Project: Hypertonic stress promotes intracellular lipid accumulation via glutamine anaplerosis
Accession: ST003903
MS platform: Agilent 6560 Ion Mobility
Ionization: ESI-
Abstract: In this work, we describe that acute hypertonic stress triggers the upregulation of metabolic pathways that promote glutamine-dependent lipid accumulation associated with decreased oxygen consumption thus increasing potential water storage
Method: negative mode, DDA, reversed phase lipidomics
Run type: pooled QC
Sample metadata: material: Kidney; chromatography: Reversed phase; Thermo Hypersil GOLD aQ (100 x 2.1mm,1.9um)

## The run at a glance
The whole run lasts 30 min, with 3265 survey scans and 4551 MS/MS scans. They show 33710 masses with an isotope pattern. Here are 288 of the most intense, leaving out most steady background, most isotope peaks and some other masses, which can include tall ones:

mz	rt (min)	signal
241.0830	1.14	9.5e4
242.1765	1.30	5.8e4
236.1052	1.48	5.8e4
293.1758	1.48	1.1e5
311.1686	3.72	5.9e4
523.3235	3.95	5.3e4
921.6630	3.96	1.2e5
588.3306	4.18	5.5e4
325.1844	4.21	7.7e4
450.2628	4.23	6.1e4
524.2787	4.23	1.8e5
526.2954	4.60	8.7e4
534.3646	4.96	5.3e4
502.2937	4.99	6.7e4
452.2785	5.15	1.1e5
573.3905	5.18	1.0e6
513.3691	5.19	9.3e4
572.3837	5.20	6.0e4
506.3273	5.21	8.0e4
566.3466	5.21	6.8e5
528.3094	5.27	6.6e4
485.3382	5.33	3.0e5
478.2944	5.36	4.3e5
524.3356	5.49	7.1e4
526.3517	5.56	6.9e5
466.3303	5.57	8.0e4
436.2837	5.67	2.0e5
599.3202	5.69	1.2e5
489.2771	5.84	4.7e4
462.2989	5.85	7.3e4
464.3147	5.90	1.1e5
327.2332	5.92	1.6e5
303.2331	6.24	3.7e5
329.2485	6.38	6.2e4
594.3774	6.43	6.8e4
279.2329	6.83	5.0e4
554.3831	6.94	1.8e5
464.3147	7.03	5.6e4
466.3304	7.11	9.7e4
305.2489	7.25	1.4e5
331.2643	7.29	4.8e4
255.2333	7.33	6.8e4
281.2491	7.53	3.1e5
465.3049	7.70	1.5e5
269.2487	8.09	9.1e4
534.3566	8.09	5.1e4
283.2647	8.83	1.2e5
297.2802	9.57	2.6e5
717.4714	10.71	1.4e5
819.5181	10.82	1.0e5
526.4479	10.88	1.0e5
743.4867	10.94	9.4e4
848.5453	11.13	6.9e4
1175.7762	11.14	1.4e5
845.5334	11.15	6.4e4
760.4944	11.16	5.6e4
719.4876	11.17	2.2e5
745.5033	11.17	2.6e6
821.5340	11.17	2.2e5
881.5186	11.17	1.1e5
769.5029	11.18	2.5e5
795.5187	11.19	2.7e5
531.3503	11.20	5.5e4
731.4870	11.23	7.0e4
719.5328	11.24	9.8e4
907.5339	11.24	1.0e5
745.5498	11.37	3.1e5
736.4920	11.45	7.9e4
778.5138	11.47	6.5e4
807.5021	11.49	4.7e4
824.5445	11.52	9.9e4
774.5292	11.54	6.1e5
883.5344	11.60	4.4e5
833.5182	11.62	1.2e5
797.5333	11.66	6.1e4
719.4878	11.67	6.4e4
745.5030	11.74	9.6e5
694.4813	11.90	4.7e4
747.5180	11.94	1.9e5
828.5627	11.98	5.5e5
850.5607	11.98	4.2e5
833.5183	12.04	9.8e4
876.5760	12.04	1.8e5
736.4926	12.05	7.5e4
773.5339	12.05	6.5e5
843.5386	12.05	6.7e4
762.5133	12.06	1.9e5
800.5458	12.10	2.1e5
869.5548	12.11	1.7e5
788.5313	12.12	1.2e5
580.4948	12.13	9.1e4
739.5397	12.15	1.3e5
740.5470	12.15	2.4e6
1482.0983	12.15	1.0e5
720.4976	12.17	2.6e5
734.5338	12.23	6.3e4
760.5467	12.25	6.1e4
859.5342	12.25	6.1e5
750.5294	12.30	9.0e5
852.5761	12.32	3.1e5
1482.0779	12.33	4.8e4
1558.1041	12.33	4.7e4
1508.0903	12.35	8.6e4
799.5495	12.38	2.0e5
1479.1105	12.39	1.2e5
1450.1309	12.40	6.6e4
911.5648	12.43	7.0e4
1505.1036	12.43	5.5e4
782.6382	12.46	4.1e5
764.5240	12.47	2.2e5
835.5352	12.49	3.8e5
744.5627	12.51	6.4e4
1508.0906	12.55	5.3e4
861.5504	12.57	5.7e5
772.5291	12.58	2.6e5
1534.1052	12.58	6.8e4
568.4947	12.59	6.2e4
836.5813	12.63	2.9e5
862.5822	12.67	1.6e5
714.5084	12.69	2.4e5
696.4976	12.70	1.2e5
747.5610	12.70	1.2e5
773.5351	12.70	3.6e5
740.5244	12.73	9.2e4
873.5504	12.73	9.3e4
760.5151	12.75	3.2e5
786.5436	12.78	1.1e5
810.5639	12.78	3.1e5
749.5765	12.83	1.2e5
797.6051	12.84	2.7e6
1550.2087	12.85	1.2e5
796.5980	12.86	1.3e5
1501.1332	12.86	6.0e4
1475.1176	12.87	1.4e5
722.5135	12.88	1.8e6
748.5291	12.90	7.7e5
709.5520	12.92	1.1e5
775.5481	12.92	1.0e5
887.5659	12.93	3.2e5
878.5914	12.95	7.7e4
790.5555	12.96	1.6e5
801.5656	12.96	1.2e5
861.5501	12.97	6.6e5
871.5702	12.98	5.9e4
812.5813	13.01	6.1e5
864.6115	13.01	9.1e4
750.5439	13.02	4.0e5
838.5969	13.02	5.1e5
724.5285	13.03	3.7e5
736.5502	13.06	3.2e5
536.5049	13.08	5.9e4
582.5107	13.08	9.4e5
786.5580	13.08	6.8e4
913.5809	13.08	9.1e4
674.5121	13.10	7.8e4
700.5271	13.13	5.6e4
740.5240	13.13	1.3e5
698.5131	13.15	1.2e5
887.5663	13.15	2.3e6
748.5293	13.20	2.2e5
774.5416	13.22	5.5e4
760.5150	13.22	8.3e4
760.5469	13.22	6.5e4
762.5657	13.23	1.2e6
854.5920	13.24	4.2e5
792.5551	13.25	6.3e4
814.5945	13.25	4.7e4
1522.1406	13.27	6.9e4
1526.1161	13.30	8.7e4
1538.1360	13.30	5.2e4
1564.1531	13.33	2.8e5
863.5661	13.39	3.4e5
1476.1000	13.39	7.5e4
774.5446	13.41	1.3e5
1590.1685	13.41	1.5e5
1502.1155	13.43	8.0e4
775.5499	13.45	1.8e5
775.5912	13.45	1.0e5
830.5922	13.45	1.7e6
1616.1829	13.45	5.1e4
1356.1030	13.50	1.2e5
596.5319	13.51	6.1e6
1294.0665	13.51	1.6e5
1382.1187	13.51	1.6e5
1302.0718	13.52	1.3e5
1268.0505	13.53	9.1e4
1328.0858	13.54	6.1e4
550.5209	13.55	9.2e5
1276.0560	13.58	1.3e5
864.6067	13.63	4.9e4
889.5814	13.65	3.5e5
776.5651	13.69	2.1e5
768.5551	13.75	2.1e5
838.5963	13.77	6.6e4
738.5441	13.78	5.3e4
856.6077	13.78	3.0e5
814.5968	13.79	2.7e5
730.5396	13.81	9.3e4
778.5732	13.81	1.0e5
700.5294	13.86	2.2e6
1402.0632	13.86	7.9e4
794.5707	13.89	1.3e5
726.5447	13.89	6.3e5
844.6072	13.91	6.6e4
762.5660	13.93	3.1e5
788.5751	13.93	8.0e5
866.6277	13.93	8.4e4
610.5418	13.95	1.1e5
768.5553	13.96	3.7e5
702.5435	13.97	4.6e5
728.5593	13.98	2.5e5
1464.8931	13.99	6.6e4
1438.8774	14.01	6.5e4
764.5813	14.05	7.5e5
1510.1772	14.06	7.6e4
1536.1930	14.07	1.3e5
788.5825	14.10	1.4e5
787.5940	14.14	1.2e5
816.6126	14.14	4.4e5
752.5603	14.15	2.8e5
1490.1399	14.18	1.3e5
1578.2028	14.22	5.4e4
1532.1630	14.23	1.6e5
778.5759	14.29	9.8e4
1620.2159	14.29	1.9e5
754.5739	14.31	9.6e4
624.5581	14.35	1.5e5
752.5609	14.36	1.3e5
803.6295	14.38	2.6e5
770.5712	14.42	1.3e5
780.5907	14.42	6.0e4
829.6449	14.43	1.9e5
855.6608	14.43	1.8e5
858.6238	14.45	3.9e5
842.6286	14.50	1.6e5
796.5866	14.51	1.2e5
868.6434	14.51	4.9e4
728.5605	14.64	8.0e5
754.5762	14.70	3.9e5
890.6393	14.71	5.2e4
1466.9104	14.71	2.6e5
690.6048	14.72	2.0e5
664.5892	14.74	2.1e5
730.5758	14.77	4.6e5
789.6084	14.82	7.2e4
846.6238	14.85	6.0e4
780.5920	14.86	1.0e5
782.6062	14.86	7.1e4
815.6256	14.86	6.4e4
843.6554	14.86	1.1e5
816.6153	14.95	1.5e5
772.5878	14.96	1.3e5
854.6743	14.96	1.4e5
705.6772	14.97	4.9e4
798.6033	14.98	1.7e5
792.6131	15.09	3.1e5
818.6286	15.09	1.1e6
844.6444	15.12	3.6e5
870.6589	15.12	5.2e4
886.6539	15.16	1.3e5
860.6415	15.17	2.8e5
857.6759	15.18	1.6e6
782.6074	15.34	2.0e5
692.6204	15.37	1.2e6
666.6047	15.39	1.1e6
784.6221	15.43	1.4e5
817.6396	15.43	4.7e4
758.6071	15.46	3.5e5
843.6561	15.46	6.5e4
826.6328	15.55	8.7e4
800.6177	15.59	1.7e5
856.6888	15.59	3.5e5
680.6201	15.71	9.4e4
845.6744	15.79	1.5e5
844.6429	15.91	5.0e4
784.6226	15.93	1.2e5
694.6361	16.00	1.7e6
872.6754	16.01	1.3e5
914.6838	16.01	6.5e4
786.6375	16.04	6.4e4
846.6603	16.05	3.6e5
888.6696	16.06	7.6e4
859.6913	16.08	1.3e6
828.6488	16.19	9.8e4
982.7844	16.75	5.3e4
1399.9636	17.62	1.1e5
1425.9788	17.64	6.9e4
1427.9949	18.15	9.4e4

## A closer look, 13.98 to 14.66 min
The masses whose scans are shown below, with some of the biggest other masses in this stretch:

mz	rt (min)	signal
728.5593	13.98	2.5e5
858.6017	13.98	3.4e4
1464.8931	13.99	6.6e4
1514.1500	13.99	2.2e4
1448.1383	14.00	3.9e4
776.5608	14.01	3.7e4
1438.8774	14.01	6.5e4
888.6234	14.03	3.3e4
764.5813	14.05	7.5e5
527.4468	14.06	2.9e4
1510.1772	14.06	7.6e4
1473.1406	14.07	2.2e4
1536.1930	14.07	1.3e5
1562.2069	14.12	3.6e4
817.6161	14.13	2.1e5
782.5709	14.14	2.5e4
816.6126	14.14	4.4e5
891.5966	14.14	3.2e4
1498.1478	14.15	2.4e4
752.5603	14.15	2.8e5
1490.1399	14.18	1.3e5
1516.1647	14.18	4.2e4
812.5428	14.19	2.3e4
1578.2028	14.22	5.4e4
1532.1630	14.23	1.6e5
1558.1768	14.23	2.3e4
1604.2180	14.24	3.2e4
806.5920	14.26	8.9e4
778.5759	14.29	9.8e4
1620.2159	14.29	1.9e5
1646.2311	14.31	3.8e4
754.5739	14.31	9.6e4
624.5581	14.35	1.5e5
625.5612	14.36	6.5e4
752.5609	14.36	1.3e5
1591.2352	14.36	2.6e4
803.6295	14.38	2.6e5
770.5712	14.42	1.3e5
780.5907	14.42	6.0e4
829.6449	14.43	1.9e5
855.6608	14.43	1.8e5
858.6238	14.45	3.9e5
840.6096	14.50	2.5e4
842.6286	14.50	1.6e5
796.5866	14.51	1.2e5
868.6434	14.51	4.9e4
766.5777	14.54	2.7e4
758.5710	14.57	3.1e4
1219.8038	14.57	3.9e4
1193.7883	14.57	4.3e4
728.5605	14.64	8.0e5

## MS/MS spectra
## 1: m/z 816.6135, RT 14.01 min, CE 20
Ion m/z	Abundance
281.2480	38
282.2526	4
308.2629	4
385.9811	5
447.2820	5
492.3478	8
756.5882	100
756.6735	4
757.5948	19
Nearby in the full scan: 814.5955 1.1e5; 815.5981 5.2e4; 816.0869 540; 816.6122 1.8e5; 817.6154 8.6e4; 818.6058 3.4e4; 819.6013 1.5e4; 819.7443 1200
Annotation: Fragment formulas: 756.5882 C43H83NO7P-, 281.2480 C18H33O2-. Ion C45H87NO9P-, likely [M+HCOO]- of C44H86NO7P; structure open. Class: Glycerophospholipids.

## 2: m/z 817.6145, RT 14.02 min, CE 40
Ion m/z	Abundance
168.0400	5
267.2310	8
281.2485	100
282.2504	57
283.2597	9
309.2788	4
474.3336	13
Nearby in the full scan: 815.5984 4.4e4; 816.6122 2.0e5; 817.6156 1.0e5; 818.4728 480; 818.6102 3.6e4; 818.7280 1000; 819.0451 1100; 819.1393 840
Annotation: Lipid PC O-36:2 (C44H86NO7P, [M+HCOO]-); chains and positions are not fixed. What was isolated is the M+1 isotope of that ion.

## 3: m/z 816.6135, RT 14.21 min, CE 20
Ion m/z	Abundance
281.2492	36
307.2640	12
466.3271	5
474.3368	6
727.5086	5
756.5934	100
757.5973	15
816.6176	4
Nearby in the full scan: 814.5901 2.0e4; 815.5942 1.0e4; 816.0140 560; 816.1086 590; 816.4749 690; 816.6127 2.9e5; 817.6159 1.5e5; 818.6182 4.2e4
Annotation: Ion formula C45H87NO9P-; adduct and structure open. This scan alone may not settle the call.

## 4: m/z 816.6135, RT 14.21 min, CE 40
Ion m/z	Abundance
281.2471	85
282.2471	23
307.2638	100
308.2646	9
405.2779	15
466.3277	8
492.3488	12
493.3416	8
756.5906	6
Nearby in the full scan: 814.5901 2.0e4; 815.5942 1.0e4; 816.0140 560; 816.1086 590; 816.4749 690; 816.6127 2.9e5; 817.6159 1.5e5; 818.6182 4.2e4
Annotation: Fragment formulas: 756.5906 C43H83NO7P-, 466.3277 C23H49NO6P-, 405.2779 C28H37O2-, 307.2638 C20H35O2-, 281.2471 C18H33O2-. Ion C45H87NO9P-, likely [M+HCOO]- of C44H86NO7P; structure open. Class: Glycerophospholipids.

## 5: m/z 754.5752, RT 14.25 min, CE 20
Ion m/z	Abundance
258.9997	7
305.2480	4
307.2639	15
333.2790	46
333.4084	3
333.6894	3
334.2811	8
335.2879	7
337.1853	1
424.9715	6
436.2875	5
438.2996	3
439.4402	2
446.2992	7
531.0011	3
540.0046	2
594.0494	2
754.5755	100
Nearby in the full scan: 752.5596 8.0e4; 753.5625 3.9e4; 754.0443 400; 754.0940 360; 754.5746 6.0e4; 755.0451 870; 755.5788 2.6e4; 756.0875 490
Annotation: Ion C43H81NO7P-, likely [M-H]- of C43H82NO7P; structure open. Class: Glycerophospholipids.

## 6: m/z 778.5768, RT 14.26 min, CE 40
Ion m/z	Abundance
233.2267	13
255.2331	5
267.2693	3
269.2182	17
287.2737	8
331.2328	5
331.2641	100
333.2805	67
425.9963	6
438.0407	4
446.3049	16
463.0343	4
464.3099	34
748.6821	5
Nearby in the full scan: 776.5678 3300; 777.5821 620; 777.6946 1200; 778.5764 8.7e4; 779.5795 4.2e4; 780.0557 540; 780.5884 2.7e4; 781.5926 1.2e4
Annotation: Assigned ions: 331.2641 C22H35O2-, 287.2737 C21H35-, 255.2331 C16H31O2-, 233.2267 C17H29-. Ion formula probably C45H81NO7P-.

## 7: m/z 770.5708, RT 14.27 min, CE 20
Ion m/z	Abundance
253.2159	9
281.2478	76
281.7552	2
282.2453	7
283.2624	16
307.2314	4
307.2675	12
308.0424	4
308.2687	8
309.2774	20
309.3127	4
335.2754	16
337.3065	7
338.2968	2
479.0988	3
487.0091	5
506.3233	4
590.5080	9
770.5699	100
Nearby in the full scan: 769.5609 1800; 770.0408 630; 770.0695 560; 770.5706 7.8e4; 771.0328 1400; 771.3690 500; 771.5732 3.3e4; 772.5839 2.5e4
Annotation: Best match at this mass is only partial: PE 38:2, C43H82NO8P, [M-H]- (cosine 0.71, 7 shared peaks). Formula: undetermined.

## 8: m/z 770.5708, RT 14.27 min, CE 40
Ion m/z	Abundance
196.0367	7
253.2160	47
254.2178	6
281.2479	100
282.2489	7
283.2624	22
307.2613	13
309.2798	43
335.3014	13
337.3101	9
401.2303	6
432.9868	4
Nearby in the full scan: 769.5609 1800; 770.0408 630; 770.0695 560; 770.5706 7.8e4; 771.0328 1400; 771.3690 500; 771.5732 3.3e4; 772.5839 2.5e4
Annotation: Fragments: 281.2479 C18H33O2-, 253.2160 C16H29O2-. The fragments point to phosphatidylethanolamine: PE 18:1_20:1, C43H82NO8P, [M-H]-.

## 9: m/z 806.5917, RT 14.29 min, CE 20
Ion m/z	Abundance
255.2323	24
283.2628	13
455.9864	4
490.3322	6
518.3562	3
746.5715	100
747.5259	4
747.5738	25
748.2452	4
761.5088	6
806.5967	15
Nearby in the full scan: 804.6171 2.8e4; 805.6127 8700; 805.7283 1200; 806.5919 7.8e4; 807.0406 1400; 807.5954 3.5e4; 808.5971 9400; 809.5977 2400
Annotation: phosphatidylcholine; PC 16:0_18:0; C42H84NO8P; [M+HCOO]-.

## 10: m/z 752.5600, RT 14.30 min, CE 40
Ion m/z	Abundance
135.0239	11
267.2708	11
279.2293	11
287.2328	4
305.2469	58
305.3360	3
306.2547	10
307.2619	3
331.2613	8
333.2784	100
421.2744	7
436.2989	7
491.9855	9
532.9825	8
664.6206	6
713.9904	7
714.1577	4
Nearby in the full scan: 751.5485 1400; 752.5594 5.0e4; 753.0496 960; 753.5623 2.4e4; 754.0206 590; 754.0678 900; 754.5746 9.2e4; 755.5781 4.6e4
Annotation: Peaks explained: 333.2784 C22H37O2-, 305.2469 C20H33O2-. Ion C43H79NO7P-, likely [M-H]- of C43H80NO7P; structure open. Class: Glycerophospholipids.

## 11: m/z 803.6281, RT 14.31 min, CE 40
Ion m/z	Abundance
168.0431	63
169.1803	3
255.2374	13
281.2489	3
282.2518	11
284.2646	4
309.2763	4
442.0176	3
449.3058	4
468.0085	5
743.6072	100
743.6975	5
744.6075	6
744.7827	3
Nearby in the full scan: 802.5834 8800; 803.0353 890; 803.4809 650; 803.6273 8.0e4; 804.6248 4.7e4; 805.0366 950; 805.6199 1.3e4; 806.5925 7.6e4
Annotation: Fragments are those of a sphingomyelin. Mass fits SM 38:1;O2, C43H87N2O6P, as [M+HCOO]-. Sum composition; the individual chains are not resolved.

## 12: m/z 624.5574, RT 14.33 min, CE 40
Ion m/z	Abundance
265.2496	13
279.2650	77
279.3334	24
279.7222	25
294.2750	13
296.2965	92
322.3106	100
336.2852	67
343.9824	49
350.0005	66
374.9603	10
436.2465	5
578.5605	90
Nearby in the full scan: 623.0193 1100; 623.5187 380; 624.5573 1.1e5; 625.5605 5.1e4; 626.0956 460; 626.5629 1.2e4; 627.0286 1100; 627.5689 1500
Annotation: Ion formula C38H74NO5-; adduct and structure open.

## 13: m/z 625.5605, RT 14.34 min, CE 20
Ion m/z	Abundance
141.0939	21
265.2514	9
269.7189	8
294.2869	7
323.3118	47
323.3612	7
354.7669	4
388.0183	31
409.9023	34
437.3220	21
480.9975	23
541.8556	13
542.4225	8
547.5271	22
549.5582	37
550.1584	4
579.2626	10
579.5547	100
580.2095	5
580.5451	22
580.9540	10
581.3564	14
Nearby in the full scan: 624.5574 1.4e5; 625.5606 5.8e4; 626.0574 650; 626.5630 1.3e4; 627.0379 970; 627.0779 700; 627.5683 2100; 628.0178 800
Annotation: Ion formula C38H74NO5-; adduct and structure open. What was isolated is the M+1 isotope of that ion.

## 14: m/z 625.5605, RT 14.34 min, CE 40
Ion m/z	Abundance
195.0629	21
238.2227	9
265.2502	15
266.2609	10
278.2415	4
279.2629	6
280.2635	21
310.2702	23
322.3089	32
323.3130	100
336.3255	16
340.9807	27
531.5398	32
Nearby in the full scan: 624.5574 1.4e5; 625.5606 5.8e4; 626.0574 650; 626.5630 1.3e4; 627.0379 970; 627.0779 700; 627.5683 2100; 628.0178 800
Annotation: Ion formula C38H74NO5-; adduct and structure open. What was isolated is the M+1 isotope of that ion.

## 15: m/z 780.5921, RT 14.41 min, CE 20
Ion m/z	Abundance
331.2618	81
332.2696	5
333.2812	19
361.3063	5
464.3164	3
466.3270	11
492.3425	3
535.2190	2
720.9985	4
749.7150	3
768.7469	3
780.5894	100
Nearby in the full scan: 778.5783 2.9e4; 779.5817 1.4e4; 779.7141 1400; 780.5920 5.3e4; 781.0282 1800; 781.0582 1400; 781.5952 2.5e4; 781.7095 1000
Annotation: Ion formula C45H83NO7P-; adduct and structure open.

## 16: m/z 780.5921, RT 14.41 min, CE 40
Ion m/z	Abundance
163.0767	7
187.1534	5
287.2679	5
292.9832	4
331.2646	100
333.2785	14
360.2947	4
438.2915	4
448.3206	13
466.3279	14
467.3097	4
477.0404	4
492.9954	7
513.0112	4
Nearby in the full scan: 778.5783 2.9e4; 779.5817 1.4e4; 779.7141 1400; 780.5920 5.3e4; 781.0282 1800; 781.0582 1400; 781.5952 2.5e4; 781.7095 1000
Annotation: Likely the lipid PE O-40:4 (C45H84NO7P, [M-H]-).

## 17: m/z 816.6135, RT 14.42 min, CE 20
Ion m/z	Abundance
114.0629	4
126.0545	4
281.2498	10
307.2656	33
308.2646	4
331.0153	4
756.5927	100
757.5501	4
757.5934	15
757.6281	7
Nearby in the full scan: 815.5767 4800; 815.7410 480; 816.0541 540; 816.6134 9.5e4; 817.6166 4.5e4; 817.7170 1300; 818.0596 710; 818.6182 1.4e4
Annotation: Ion formula C45H87NO9P-; adduct and structure open. This scan alone may not settle the call.

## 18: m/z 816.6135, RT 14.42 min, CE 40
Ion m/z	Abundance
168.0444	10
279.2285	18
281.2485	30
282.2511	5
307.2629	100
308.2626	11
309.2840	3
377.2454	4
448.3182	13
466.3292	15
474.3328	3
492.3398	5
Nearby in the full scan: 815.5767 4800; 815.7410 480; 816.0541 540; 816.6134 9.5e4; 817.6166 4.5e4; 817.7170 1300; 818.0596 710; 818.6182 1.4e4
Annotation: Ion C45H87NO9P-, likely [M+HCOO]- of C44H86NO7P; structure open. Class: Glycerophospholipids.

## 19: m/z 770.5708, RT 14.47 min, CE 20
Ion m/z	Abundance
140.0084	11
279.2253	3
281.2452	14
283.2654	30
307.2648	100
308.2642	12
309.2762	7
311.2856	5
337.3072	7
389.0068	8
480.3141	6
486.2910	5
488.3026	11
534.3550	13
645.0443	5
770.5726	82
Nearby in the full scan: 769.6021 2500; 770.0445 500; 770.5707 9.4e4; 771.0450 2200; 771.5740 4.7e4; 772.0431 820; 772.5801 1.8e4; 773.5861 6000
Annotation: Ion formula probably C43H81NO8P-. The call may need more than this one scan.

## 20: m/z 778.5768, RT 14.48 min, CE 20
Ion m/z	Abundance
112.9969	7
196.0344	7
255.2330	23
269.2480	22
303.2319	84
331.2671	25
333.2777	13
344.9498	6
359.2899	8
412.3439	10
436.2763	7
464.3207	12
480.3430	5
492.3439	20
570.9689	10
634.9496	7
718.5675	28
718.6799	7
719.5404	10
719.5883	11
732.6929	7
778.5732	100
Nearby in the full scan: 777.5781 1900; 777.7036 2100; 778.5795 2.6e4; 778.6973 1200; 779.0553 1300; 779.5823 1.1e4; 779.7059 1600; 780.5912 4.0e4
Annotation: Ion formula probably C45H81NO7P-. Another ion of the same compound would help confirm this.

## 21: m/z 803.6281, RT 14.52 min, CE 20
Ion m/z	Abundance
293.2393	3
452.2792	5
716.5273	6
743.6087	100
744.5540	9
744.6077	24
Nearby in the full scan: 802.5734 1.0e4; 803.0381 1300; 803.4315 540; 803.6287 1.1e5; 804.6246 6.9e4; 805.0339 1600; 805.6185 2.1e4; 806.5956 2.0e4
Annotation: Ion formula C44H88N2O8P-; adduct and structure open. This scan alone may not settle the call.

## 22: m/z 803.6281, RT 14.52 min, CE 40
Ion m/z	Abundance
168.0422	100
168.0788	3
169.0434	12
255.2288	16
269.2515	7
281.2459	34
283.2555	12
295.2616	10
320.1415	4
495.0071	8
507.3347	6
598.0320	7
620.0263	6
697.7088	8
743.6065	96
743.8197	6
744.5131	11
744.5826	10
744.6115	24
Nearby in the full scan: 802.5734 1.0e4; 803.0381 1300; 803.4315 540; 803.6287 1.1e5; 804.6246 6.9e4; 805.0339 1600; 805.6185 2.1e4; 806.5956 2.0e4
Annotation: Fragments: 743.6065 C42H84N2O6P-, 168.0422 C4H11NO4P-. Level 3: SM 38:1;O2 | C43H87N2O6P | [M+HCOO]-.

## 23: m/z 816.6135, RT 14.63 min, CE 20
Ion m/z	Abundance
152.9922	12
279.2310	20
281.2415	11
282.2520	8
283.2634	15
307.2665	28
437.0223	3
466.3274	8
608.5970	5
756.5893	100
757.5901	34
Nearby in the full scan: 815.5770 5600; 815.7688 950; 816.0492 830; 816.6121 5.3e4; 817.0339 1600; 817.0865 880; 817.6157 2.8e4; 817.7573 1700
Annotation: Tentatively the lipid PC O-36:2 (C44H86NO7P, [M+HCOO]-). This scan alone may not settle the call.

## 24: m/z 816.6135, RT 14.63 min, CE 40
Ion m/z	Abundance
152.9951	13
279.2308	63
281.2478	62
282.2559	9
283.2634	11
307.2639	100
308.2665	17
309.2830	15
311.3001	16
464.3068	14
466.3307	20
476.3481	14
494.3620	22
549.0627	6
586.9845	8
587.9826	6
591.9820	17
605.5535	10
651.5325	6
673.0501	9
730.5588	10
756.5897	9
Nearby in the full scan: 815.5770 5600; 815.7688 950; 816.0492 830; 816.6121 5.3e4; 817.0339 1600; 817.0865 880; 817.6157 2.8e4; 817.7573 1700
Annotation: Likely the lipid PC O-36:2 (C44H86NO7P, [M+HCOO]-).

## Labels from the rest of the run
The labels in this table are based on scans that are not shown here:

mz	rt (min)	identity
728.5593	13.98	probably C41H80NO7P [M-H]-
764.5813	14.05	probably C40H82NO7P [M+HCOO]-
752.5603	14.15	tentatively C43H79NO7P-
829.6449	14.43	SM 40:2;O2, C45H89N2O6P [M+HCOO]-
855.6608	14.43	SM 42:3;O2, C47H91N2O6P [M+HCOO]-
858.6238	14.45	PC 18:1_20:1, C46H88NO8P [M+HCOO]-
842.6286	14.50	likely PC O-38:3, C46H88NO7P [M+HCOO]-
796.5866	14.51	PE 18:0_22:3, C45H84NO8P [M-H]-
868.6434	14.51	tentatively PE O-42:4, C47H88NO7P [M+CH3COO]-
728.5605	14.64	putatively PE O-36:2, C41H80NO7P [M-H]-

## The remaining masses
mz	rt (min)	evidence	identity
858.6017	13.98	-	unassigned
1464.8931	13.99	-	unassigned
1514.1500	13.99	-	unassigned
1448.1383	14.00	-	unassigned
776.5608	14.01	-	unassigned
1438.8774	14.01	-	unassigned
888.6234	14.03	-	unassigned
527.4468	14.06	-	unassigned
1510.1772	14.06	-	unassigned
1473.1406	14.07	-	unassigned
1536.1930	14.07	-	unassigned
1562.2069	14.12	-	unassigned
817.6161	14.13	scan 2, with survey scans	probably an isotope peak of 816.6126
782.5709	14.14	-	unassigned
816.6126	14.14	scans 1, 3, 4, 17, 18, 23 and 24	likely PC O-36:2, C44H86NO7P [M+HCOO]-
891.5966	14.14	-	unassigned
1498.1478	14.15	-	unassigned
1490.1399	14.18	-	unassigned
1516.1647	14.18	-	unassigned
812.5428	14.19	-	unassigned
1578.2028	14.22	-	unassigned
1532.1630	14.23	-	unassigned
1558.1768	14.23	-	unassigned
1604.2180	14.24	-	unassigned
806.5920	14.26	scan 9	PC 16:0_18:0, C42H84NO8P [M+HCOO]-
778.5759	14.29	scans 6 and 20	tentatively C45H81NO7P-
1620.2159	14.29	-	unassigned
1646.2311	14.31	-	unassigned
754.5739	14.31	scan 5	probably C43H82NO7P [M-H]-
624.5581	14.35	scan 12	probably C38H74NO5-
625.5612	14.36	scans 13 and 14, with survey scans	probably an isotope peak of 624.5581
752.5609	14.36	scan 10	probably C43H80NO7P [M-H]-
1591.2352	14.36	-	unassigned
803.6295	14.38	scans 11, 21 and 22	SM 38:1;O2, C43H87N2O6P [M+HCOO]-
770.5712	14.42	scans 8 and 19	PE 18:1_20:1, C43H82NO8P [M-H]-
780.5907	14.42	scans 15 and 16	likely PE O-40:4, C45H84NO7P [M-H]-
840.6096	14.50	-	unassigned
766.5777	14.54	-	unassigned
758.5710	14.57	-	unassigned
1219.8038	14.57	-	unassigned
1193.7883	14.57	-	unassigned